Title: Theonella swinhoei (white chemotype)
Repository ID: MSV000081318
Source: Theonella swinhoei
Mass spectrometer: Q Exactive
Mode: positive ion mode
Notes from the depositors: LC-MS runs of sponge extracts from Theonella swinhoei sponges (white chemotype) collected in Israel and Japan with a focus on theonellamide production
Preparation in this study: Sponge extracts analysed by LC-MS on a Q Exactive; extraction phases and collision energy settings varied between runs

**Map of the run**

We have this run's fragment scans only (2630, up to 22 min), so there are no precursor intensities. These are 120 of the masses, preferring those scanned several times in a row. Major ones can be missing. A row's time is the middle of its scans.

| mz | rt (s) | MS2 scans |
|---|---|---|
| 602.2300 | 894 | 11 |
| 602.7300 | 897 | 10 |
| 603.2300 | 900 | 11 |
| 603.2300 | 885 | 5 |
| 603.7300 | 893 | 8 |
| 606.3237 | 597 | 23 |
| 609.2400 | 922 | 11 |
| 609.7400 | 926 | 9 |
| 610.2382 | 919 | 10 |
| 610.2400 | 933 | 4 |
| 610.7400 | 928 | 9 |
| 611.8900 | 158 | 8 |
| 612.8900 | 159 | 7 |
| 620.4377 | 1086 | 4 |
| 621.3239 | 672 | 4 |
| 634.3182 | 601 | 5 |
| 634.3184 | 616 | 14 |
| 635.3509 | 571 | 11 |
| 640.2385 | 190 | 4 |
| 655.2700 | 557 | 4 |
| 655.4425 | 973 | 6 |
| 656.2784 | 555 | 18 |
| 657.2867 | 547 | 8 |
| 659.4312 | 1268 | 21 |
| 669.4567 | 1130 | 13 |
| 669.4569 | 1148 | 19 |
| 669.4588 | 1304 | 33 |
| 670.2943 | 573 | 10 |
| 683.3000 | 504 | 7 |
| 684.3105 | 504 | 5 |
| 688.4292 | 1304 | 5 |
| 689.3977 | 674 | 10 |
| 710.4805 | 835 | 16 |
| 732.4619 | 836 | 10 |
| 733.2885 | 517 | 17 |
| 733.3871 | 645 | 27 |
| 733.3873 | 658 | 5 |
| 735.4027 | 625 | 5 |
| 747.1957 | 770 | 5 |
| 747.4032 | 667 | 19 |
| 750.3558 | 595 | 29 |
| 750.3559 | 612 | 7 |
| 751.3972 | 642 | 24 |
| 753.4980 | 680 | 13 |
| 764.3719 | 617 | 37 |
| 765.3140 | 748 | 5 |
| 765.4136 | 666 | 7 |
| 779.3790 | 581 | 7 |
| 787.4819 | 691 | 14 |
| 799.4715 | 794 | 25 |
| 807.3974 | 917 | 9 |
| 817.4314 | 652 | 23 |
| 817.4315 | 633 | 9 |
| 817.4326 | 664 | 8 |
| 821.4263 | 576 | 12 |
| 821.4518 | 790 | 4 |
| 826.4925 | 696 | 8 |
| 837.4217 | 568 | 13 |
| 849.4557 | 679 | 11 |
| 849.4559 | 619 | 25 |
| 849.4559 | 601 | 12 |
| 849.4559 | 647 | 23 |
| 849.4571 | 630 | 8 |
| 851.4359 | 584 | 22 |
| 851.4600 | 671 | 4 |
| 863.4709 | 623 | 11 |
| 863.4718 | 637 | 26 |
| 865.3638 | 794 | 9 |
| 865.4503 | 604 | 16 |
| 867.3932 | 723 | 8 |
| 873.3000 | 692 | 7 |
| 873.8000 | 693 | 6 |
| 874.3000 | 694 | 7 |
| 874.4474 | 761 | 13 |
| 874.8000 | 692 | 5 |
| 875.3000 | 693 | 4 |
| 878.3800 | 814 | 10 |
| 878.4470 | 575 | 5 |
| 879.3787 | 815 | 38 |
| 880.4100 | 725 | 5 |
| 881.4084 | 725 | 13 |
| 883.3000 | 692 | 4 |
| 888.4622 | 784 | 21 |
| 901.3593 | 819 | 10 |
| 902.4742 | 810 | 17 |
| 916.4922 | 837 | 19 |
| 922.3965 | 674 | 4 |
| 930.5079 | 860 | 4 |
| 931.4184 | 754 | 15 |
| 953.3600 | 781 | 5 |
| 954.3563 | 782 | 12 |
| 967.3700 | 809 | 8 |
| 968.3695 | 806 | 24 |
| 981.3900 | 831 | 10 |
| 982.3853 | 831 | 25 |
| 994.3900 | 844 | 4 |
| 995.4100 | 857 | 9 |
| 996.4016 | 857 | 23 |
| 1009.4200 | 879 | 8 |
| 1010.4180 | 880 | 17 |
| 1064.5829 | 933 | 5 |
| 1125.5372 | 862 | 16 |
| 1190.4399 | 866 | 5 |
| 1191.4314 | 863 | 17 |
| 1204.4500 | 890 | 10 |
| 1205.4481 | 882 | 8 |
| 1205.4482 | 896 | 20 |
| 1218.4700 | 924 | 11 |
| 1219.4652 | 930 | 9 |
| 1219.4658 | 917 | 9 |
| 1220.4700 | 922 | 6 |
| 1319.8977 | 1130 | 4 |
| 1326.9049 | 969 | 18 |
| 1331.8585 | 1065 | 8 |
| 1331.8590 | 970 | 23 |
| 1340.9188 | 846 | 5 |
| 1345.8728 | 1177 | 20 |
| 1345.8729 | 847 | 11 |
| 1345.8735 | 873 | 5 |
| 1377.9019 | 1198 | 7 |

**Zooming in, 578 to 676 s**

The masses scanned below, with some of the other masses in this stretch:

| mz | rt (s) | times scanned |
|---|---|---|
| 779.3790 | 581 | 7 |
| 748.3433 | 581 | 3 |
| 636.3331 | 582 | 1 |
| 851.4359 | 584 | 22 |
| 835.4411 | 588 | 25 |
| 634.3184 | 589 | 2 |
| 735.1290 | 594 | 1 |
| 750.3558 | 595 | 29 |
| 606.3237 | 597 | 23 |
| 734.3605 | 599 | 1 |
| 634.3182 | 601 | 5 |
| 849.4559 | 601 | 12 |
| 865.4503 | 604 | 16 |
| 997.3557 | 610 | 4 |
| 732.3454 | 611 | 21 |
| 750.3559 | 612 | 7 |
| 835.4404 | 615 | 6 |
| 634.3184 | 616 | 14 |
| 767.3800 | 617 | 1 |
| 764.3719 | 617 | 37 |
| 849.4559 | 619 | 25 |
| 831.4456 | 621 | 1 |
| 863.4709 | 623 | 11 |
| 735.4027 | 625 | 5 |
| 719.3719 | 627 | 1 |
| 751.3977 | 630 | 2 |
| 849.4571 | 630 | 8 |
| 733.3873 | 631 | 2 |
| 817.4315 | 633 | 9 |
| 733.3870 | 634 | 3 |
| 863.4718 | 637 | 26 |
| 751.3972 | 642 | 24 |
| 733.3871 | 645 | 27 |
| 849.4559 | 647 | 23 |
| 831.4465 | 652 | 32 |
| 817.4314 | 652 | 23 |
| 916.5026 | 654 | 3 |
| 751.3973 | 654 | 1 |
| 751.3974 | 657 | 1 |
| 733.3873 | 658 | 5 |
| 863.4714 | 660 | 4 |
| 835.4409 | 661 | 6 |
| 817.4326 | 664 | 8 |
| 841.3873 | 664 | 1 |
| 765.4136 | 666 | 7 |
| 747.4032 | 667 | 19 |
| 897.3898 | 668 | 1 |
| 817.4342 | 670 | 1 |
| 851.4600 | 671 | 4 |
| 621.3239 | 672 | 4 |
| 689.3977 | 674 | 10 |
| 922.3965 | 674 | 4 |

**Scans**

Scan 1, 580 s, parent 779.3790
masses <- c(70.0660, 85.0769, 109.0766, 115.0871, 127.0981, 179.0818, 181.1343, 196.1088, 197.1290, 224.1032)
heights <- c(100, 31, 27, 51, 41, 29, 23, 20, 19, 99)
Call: By mass alone: 127.0981 C5H11N4+, 115.0871 C5H11N2O+, 109.0766 C6H9N2+, 85.0769 C4H9N2+, 70.0660 C4H8N+. Formula: undetermined. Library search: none.

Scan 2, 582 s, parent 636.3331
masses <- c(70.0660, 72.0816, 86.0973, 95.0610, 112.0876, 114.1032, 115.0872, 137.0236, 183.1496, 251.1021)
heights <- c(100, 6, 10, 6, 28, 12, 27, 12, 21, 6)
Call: By mass alone: 115.0872 C5H11N2O+, 114.1032 C5H12N3+, 112.0876 C5H10N3+, 95.0610 C5H7N2+, 86.0973 C5H12N+, 72.0816 C4H10N+, 70.0660 C4H8N+. Formula: undetermined. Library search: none.

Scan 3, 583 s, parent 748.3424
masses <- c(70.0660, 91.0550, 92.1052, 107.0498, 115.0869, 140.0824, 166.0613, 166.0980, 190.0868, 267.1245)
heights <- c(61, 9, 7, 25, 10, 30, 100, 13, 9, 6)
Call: By mass alone: 166.0980 C8H12N3O+, 140.0824 C6H10N3O+, 115.0869 C5H11N2O+, 107.0498 C7H7O+, 91.0550 C7H7+, 70.0660 C4H8N+. Formula: undetermined. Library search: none.

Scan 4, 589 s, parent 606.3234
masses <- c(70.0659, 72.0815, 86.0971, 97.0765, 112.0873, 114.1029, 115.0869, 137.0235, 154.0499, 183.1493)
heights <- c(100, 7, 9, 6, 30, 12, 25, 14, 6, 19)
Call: [M+H]+ of C28H43N7O8; a weak lead is nazumamide A, CCC(NC(=O)C(NC(=O)C1CCCN1C(=O)C(CCCNC(=N)N)NC(=O)c1cc(O)ccc1O)C(C)CC)C(=O)O or something close to it.
Peaks: 183.1493 = C10H19N2O+ | 154.0499 = C7H8NO3+ | 137.0235 = C7H5O3+ | 115.0869 = C5H11N2O+ | 114.1029 = C5H12N3+ | 112.0873 = C5H10N3+ | 97.0765 = C5H9N2+ | 86.0971 = C5H12N+ | 72.0815 = C4H10N+ | 70.0659 = C4H8N+

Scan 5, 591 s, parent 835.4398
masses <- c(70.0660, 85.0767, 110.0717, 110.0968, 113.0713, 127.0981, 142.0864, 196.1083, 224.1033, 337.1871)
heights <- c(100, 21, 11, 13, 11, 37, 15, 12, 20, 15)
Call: By mass alone: 127.0981 C5H11N4+, 113.0713 C5H9N2O+, 110.0968 C7H12N+, 110.0717 C5H8N3+, 85.0767 C4H9N2+, 70.0660 C4H8N+. Formula: undetermined. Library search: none.

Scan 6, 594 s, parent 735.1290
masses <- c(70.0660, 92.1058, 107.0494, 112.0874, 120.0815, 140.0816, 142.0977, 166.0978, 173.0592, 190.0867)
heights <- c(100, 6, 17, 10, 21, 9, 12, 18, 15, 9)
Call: By mass alone: 166.0978 C8H12N3O+, 142.0977 C6H12N3O+, 120.0815 C8H10N+, 112.0874 C5H10N3+, 107.0494 C7H7O+, 70.0660 C4H8N+. Formula: undetermined. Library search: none.

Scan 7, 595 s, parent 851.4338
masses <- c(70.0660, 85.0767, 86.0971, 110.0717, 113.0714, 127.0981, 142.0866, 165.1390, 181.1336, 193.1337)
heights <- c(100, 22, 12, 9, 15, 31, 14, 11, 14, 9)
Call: By mass alone: 165.1390 C10H17N2+, 142.0866 C7H12NO2+, 127.0981 C5H11N4+, 113.0714 C5H9N2O+, 110.0717 C5H8N3+, 86.0971 C5H12N+, 85.0767 C4H9N2+, 70.0660 C4H8N+. Formula: undetermined. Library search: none.

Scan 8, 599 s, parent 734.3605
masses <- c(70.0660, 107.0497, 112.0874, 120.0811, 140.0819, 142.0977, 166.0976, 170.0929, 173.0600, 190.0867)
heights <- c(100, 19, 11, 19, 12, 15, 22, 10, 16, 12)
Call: By mass alone: 170.0929 C7H12N3O2+, 166.0976 C8H12N3O+, 142.0977 C6H12N3O+, 140.0819 C6H10N3O+, 120.0811 C8H10N+, 112.0874 C5H10N3+, 107.0497 C7H7O+, 70.0660 C4H8N+. Formula: undetermined. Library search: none.

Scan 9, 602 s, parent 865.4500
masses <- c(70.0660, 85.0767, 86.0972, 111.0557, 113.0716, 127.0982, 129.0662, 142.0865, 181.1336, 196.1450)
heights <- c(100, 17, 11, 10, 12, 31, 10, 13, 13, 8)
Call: By mass alone: 129.0662 C5H9N2O2+, 127.0982 C5H11N4+, 113.0716 C5H9N2O+, 111.0557 C5H7N2O+, 86.0972 C5H12N+, 85.0767 C4H9N2+, 70.0660 C4H8N+. Formula: undetermined. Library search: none.

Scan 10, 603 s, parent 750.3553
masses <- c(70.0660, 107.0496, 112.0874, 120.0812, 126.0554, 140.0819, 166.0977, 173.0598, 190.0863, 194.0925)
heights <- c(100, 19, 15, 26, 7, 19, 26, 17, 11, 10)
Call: Best ion formula, uncertain: C36H48N9O9+.
Peaks: 194.0925 = C9H12N3O2+ | 190.0863 = C11H12NO2+ | 173.0598 = C11H9O2+ | 166.0977 = C8H12N3O+ | 140.0819 = C6H10N3O+ | 126.0554 = C6H8NO2+ | 120.0812 = C8H10N+ | 112.0874 = C5H10N3+ | 107.0496 = C7H7O+ | 70.0660 = C4H8N+

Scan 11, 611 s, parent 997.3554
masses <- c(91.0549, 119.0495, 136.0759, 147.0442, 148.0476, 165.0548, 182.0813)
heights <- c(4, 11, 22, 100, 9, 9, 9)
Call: Best ion formula, uncertain: C48H53N8O16+.
Peaks: 182.0813 = C9H12NO3+ | 165.0548 = C9H9O3+ | 147.0442 = C9H7O2+ | 136.0759 = C8H10NO+ | 119.0495 = C8H7O+ | 91.0549 = C7H7+

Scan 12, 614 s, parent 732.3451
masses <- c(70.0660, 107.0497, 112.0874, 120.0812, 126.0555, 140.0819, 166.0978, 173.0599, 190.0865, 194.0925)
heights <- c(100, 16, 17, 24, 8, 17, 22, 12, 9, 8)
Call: [M+H]+ of C36H45N9O8; a weak lead is cyclotheonamide A, N=C(N)NCCCC1NC(=O)C2CCCN2C(=O)C(NC=O)CNC(=O)C=CC(Cc2ccc(O)cc2)NC(=O)C(Cc2ccccc2)NC(=O)C1=O or something close to it.
Structure candidates for C36H45N9O8 [M+H]+, most likely first: 42% cyclotheonamide A, N=C(N)NCCCC1NC(=O)C2CCCN2C(=O)C(NC=O)CNC(=O)C=CC(Cc2ccc(O)cc2)NC(=O)C(Cc2ccccc2)NC(=O)C1=O | 5% N=C(N)N1CCCC2NC(=O)C3CCCN3C(=O)C(NC=O)CNC(=O)C=CC(Cc3ccc(O)cc3)NC(=O)C(Cc3ccccc3)NC(=O)C21O | 3% NC1=NC(=O)C2(O)C(NC(=O)C3CCCN3C(=O)C(CNC(=O)CC3NC(Cc4ccccc4)C(=O)NC3Cc3ccc(O)cc3)NC=O)CCCN12 | 3% NC1=NC(=O)C2(O)C(NC(=O)C3CCCN3C(=O)C(CNC(=O)C=CC(Cc3ccc(O)cc3)NC(=O)C(N)Cc3ccccc3)NC=O)CCCN12 | 47% something else
Peaks: 194.0925 = C9H12N3O2+ | 190.0865 = C11H12NO2+ | 173.0599 = C11H9O2+ | 166.0978 = C8H12N3O+ | 140.0819 = C6H10N3O+ | 126.0555 = C6H8NO2+ | 120.0812 = C8H10N+ | 112.0874 = C5H10N3+ | 107.0497 = C7H7O+ | 70.0660 = C4H8N+

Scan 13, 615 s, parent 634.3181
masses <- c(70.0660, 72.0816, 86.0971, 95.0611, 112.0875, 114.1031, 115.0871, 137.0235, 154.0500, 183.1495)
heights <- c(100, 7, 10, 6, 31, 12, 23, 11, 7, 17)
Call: Ion formula C29H44N7O9+; adduct and structure open.
Peaks: 183.1495 = C10H19N2O+ | 154.0500 = C7H8NO3+ | 137.0235 = C7H5O3+ | 115.0871 = C5H11N2O+ | 114.1031 = C5H12N3+ | 112.0875 = C5H10N3+ | 95.0611 = C5H7N2+ | 86.0971 = C5H12N+ | 72.0816 = C4H10N+ | 70.0660 = C4H8N+

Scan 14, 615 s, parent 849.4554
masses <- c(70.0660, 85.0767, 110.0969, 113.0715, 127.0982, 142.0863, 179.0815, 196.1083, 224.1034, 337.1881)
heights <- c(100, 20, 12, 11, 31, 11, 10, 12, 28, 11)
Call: By mass alone: 127.0982 C5H11N4+, 113.0715 C5H9N2O+, 110.0969 C7H12N+, 85.0767 C4H9N2+, 70.0660 C4H8N+. Formula: undetermined. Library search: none.

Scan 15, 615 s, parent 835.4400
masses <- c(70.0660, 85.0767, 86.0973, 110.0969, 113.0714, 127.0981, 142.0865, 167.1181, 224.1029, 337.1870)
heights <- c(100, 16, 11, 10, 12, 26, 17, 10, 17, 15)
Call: By mass alone: 127.0981 C5H11N4+, 113.0714 C5H9N2O+, 110.0969 C7H12N+, 86.0973 C5H12N+, 85.0767 C4H9N2+, 70.0660 C4H8N+. Formula: undetermined. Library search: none.

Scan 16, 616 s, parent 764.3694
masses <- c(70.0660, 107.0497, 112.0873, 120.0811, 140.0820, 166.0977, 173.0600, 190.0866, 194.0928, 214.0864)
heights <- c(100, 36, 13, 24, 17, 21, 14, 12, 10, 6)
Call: Best ion formula, uncertain: C37H50N9O9+.
Peaks: 214.0864 = C13H12NO2+ | 194.0928 = C9H12N3O2+ | 190.0866 = C11H12NO2+ | 173.0600 = C11H9O2+ | 166.0977 = C8H12N3O+ | 140.0820 = C6H10N3O+ | 120.0811 = C8H10N+ | 112.0873 = C5H10N3+ | 107.0497 = C7H7O+ | 70.0660 = C4H8N+

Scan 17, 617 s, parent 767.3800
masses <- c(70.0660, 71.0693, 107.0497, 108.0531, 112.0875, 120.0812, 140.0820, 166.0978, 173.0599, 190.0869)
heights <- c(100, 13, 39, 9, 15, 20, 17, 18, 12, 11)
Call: By mass alone: 166.0978 C8H12N3O+, 140.0820 C6H10N3O+, 120.0812 C8H10N+, 112.0875 C5H10N3+, 107.0497 C7H7O+, 70.0660 C4H8N+. Formula: undetermined. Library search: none.

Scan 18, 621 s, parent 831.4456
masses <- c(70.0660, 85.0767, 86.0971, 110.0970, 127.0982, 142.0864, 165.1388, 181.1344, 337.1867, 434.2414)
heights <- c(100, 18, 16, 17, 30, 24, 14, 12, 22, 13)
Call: By mass alone: 165.1388 C10H17N2+, 127.0982 C5H11N4+, 110.0970 C7H12N+, 86.0971 C5H12N+, 85.0767 C4H9N2+, 70.0660 C4H8N+. Formula: undetermined. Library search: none.

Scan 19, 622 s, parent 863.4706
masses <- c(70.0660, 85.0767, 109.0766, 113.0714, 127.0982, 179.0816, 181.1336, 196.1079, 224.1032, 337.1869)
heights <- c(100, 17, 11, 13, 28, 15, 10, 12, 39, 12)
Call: By mass alone: 127.0982 C5H11N4+, 113.0714 C5H9N2O+, 109.0766 C6H9N2+, 85.0767 C4H9N2+, 70.0660 C4H8N+. Formula: undetermined. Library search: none.

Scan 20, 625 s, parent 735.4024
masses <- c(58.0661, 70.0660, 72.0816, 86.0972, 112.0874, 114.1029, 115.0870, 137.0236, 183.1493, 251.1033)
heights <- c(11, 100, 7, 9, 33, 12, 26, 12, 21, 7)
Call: Best ion formula, uncertain: C34H55N8O10+.
Peaks: 251.1033 = C12H15N2O4+ | 183.1493 = C10H19N2O+ | 137.0236 = C7H5O3+ | 115.0870 = C5H11N2O+ | 114.1029 = C5H12N3+ | 112.0874 = C5H10N3+ | 86.0972 = C5H12N+ | 72.0816 = C4H10N+ | 70.0660 = C4H8N+ | 58.0661 = C3H8N+

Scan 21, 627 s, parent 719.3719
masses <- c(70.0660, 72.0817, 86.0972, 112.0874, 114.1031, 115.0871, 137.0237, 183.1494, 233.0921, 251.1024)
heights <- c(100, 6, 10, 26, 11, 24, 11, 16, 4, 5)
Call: By mass alone: 115.0871 C5H11N2O+, 114.1031 C5H12N3+, 112.0874 C5H10N3+, 86.0972 C5H12N+, 72.0817 C4H10N+, 70.0660 C4H8N+. Formula: undetermined. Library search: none.

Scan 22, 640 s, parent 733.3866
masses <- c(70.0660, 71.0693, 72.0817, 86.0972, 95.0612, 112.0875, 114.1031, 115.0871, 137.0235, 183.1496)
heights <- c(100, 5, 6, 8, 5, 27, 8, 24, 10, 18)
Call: Best ion formula, uncertain: C34H53N8O10+.
Peaks: 183.1496 = C10H19N2O+ | 137.0235 = C7H5O3+ | 115.0871 = C5H11N2O+ | 114.1031 = C5H12N3+ | 112.0875 = C5H10N3+ | 95.0612 = C5H7N2+ | 86.0972 = C5H12N+ | 72.0817 = C4H10N+ | 70.0660 = C4H8N+

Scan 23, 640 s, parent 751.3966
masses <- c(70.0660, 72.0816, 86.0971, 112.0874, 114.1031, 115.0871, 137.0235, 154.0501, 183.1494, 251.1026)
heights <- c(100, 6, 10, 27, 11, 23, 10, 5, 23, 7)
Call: By mass alone: 115.0871 C5H11N2O+, 114.1031 C5H12N3+, 112.0874 C5H10N3+, 86.0971 C5H12N+, 72.0816 C4H10N+, 70.0660 C4H8N+. Formula: undetermined. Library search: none.

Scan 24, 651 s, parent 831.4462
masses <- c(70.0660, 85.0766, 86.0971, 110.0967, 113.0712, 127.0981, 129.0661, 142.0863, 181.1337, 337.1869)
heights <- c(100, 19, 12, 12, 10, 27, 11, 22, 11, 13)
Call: By mass alone: 129.0661 C5H9N2O2+, 127.0981 C5H11N4+, 113.0712 C5H9N2O+, 110.0967 C7H12N+, 86.0971 C5H12N+, 85.0766 C4H9N2+, 70.0660 C4H8N+. Formula: undetermined. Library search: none.

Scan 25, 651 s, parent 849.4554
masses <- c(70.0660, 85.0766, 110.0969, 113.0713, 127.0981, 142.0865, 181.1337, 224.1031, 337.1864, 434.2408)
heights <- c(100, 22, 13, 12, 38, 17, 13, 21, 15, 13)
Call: By mass alone: 127.0981 C5H11N4+, 113.0713 C5H9N2O+, 110.0969 C7H12N+, 85.0766 C4H9N2+, 70.0660 C4H8N+. Formula: undetermined. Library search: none.

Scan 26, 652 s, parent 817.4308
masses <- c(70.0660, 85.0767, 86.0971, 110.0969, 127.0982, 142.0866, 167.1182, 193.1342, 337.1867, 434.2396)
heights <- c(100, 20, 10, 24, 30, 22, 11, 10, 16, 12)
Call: Best ion formula, uncertain: C35H61N8O14+. This spectrum alone may not be enough to confirm it.
Peaks: 434.2396 = C20H36NO9+ | 337.1867 = C15H29O8+ | 193.1342 = C11H17N2O+ | 167.1182 = C9H15N2O+ | 142.0866 = C7H12NO2+ | 127.0982 = C5H11N4+ | 110.0969 = C7H12N+ | 86.0971 = C5H12N+ | 85.0767 = C4H9N2+ | 70.0660 = C4H8N+

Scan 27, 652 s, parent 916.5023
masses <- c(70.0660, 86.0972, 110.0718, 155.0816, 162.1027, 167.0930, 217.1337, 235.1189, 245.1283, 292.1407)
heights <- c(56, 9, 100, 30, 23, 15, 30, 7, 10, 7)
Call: Best ion formula, uncertain: C46H66N11O9+.
Peaks: 245.1283 = C12H15N5O+• | 217.1337 = C13H17N2O+ | 162.1027 = C9H12N3+ | 155.0816 = C7H11N2O2+ | 110.0718 = C5H8N3+ | 86.0972 = C5H12N+ | 70.0660 = C4H8N+

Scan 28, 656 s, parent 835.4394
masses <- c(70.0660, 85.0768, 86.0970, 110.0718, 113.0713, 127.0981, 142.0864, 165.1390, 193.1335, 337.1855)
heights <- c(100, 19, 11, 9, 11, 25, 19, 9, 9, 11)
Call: By mass alone: 165.1390 C10H17N2+, 127.0981 C5H11N4+, 113.0713 C5H9N2O+, 110.0718 C5H8N3+, 86.0970 C5H12N+, 85.0768 C4H9N2+, 70.0660 C4H8N+. Formula: undetermined. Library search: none.

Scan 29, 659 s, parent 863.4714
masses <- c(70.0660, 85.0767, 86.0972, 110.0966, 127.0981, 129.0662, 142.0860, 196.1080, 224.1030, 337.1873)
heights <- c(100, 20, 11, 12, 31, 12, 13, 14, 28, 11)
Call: By mass alone: 129.0662 C5H9N2O2+, 127.0981 C5H11N4+, 110.0966 C7H12N+, 86.0972 C5H12N+, 85.0767 C4H9N2+, 70.0660 C4H8N+. Formula: undetermined. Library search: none.

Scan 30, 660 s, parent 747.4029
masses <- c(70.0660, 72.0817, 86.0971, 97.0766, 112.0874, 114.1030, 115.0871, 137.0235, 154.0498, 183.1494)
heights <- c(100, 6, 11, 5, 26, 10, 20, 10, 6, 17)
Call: Ion formula C35H55N8O10+; adduct and structure open.
Peaks: 183.1494 = C10H19N2O+ | 154.0498 = C7H8NO3+ | 137.0235 = C7H5O3+ | 115.0871 = C5H11N2O+ | 114.1030 = C5H12N3+ | 112.0874 = C5H10N3+ | 97.0766 = C5H9N2+ | 86.0971 = C5H12N+ | 72.0817 = C4H10N+ | 70.0660 = C4H8N+

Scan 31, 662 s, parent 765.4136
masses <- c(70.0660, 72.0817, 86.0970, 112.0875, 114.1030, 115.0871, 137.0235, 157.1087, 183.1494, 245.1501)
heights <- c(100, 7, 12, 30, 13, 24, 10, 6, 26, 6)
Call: Best ion formula, uncertain: C35H57N8O11+. Another ion of the same compound would help confirm this.
Peaks: 245.1501 = C11H21N2O4+ | 183.1494 = C10H19N2O+ | 157.1087 = C6H13N4O+ | 137.0235 = C7H5O3+ | 115.0871 = C5H11N2O+ | 114.1030 = C5H12N3+ | 112.0875 = C5H10N3+ | 86.0970 = C5H12N+ | 72.0817 = C4H10N+ | 70.0660 = C4H8N+

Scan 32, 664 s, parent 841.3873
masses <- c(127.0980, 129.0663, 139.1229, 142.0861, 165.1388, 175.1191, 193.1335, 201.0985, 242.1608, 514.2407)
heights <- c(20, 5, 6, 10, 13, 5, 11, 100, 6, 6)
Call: Best ion formula, uncertain: C43H53N8O10+.
Peaks: 201.0985 = C7H13N4O3+ | 193.1335 = C11H17N2O+ | 175.1191 = C6H15N4O2+ | 165.1388 = C10H17N2+ | 142.0861 = C7H12NO2+ | 139.1229 = C8H15N2+ | 129.0663 = C5H9N2O2+ | 127.0980 = C5H11N4+

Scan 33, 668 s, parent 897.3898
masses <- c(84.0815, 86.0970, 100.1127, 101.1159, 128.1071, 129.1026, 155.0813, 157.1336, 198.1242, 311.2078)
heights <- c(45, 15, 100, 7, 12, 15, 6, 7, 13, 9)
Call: By mass alone: 129.1026 C6H13N2O+, 100.1127 C6H14N+, 86.0970 C5H12N+, 84.0815 C5H10N+. Formula: undetermined. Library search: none.

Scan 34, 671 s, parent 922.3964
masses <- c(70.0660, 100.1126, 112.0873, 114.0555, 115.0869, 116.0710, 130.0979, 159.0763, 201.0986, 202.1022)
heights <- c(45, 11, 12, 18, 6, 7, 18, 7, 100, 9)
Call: By mass alone: 130.0979 C5H12N3O+, 116.0710 C5H10NO2+, 115.0869 C5H11N2O+, 114.0555 C5H8NO2+, 112.0873 C5H10N3+, 100.1126 C6H14N+, 70.0660 C4H8N+. Formula: undetermined. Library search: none.

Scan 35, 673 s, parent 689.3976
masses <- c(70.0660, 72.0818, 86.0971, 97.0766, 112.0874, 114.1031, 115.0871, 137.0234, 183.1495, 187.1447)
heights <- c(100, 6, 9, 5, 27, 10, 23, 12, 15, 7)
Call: Best ion formula, uncertain: C33H53N8O8+.
Peaks: 187.1447 = C9H19N2O2+ | 183.1495 = C10H19N2O+ | 137.0234 = C7H5O3+ | 115.0871 = C5H11N2O+ | 114.1031 = C5H12N3+ | 112.0874 = C5H10N3+ | 97.0766 = C5H9N2+ | 86.0971 = C5H12N+ | 72.0818 = C4H10N+ | 70.0660 = C4H8N+

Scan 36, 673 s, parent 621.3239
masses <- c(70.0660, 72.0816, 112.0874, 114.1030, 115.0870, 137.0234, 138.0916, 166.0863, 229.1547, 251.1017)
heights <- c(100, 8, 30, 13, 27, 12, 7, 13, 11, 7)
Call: Best ion formula, uncertain: C29H45N6O9+. This spectrum alone may not be enough to confirm it.
Peaks: 229.1547 = C11H21N2O3+ | 166.0863 = C9H12NO2+ | 138.0916 = C8H12NO+ | 137.0234 = C7H5O3+ | 115.0870 = C5H11N2O+ | 114.1030 = C5H12N3+ | 112.0874 = C5H10N3+ | 72.0816 = C4H10N+ | 70.0660 = C4H8N+

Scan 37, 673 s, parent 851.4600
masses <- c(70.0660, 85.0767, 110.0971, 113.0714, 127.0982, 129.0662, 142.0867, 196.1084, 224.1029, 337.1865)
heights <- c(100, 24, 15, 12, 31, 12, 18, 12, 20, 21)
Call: By mass alone: 142.0867 C7H12NO2+, 129.0662 C5H9N2O2+, 127.0982 C5H11N4+, 113.0714 C5H9N2O+, 110.0971 C7H12N+, 85.0767 C4H9N2+, 70.0660 C4H8N+. Formula: undetermined. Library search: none.

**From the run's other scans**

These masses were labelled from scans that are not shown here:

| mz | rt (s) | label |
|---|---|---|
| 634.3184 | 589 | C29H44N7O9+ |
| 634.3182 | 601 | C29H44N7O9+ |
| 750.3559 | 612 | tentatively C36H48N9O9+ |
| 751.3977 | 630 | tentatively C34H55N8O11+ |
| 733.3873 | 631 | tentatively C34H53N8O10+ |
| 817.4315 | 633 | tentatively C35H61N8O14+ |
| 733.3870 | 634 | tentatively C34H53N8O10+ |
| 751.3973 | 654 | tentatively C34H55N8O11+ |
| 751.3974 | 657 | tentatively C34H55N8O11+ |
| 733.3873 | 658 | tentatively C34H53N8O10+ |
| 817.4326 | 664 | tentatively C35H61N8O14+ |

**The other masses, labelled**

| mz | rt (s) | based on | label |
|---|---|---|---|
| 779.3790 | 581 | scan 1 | unknown |
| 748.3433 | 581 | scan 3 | unknown |
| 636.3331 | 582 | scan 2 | unknown |
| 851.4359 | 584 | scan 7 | unknown |
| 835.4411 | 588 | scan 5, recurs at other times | unknown (perhaps background, or a peak's tail) |
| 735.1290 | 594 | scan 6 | unknown |
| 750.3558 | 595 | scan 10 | tentatively C36H48N9O9+ |
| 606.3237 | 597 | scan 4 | tentatively nazumamide A or an isomer, C28H43N7O8 [M+H]+ |
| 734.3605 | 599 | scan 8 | unknown |
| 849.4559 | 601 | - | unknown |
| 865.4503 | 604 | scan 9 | unknown |
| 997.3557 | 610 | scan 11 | tentatively C48H53N8O16+ |
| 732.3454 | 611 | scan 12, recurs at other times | tentatively cyclotheonamide A or an isomer, C36H45N9O8 [M+H]+ (perhaps background, or a peak's tail) |
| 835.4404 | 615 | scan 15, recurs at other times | unknown (perhaps background, or a peak's tail) |
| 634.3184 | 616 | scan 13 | C29H44N7O9+ |
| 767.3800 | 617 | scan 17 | unknown |
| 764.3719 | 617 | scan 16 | tentatively C37H50N9O9+ |
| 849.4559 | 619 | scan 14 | unknown |
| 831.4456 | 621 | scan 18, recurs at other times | unknown (perhaps background, or a peak's tail) |
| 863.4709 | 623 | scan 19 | unknown |
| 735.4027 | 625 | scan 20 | tentatively C34H55N8O10+ |
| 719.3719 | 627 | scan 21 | unknown |
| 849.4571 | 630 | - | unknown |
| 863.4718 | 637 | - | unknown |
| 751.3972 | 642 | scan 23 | unknown |
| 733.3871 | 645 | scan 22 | tentatively C34H53N8O10+ |
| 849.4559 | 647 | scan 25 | unknown |
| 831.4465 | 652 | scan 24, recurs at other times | unknown (perhaps background, or a peak's tail) |
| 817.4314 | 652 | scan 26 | tentatively C35H61N8O14+ |
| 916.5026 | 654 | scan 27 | tentatively C46H66N11O9+ |
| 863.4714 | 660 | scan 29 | unknown |
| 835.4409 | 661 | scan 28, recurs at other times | unknown (perhaps background, or a peak's tail) |
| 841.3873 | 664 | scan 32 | tentatively C43H53N8O10+ |
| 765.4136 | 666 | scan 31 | tentatively C35H57N8O11+ |
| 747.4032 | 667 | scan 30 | C35H55N8O10+ |
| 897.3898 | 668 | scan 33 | unknown |
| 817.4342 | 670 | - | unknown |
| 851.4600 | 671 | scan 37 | unknown |
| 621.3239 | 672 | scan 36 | tentatively C29H45N6O9+ |
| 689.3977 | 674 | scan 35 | tentatively C33H53N8O8+ |
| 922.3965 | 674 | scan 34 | unknown |